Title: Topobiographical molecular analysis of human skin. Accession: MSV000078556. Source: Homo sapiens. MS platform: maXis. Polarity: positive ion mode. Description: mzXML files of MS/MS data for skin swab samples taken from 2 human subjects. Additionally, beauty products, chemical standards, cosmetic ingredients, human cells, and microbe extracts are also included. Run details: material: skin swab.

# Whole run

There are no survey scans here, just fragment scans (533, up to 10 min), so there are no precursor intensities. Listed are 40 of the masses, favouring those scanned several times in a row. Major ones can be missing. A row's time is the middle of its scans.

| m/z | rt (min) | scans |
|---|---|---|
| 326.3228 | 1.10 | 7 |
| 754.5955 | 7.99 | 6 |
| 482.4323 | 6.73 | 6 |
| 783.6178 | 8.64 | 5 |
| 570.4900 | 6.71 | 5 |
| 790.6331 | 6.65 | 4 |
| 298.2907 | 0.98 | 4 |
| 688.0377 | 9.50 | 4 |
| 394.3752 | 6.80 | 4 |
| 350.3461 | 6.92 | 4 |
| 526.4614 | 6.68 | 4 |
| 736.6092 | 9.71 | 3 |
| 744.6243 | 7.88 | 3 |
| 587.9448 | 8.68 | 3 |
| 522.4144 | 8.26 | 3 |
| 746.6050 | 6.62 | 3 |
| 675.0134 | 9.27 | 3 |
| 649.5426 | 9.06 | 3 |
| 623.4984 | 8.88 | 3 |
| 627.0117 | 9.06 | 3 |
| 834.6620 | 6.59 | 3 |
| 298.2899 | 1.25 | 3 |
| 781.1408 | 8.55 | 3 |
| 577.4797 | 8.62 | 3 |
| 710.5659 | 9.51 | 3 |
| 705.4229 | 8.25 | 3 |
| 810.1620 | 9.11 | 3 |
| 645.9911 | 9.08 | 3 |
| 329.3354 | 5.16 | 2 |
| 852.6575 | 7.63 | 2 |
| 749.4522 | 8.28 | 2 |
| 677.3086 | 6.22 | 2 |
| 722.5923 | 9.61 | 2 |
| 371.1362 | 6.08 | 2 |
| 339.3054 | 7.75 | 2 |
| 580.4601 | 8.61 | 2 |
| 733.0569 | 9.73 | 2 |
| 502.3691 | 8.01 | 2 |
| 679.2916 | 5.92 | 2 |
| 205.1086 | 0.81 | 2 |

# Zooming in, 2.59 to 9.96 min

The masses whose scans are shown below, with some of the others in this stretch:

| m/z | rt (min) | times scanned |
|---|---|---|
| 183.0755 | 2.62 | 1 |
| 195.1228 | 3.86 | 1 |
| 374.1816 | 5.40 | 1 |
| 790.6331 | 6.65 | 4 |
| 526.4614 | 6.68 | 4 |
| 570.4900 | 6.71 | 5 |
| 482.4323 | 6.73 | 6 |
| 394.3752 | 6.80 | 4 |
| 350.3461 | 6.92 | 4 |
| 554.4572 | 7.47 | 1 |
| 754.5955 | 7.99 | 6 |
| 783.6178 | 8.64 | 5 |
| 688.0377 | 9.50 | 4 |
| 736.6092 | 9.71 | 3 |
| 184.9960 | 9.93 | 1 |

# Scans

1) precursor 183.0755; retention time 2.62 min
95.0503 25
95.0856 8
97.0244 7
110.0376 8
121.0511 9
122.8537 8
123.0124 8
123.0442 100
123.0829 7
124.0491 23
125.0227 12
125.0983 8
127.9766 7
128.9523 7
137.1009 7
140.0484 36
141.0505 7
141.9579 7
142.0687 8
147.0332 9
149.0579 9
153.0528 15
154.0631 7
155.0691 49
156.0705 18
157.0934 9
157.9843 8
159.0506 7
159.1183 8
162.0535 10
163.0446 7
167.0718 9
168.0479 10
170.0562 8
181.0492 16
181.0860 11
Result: Best ion formula, uncertain: C8H11N2O3+.

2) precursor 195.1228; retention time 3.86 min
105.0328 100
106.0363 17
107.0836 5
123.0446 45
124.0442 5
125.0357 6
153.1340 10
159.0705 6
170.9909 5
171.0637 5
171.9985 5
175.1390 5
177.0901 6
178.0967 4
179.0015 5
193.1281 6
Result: Best ion formula, uncertain: C8H19O5+. Possibly formed in the source.

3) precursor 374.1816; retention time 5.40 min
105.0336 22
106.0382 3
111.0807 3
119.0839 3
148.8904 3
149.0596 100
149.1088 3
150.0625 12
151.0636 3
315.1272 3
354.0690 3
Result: C17H28NO8+; most likely C17H24O8 as [M+NH4]+. No structure assigned. Confidence 0.82.
Peak assignments: 105.0336 C7H5O+; 149.0596 C9H9O2+
Chance of each structure for C17H24O8 [M+NH4]+: O=C(O)COCCOCCOCCOCCOC(=O)c1ccccc1 (46%); something else (54%)

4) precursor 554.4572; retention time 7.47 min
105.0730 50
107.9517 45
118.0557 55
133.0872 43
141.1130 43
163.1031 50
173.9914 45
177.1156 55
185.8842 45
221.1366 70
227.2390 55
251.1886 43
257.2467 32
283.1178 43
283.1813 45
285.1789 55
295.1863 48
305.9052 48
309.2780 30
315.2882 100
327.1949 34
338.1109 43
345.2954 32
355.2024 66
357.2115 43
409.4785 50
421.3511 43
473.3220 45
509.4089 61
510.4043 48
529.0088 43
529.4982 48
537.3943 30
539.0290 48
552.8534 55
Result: Best ion formula, uncertain: C29H64NO8+. This scan alone may not settle the call.

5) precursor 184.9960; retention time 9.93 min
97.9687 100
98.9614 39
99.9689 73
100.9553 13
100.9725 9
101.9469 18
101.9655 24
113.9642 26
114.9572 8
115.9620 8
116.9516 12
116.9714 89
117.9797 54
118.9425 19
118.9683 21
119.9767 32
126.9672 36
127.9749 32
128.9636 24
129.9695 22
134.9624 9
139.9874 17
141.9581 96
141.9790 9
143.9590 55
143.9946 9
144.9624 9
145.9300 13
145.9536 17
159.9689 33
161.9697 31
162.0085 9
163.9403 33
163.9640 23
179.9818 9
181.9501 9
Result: Likely inorganic or metal-containing ion. Confidence 0.80.

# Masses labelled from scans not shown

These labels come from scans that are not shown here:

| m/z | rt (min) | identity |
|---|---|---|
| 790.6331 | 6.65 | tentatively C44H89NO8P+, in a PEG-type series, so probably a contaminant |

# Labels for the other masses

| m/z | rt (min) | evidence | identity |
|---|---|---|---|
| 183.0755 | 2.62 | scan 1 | tentatively C8H11N2O3+ |
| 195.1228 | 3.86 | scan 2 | tentatively C8H19O5+ |
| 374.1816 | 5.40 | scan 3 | probably C17H24O8 [M+NH4]+ |
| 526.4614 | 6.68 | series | likely an ethoxylated polymer, in a series 44.026 Da apart in neutral mass |
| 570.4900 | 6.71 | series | likely an ethoxylated polymer, in a series 44.026 Da apart in neutral mass |
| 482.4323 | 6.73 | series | likely an ethoxylated polymer, in a series 44.026 Da apart in neutral mass |
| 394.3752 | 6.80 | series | likely an ethoxylated polymer, in a series 44.026 Da apart in neutral mass |
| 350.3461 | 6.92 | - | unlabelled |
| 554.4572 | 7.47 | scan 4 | tentatively C29H64NO8+ |
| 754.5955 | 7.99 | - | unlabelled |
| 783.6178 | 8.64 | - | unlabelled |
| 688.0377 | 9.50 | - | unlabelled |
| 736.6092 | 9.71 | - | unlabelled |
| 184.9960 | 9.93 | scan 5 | probably an inorganic or metal-containing ion |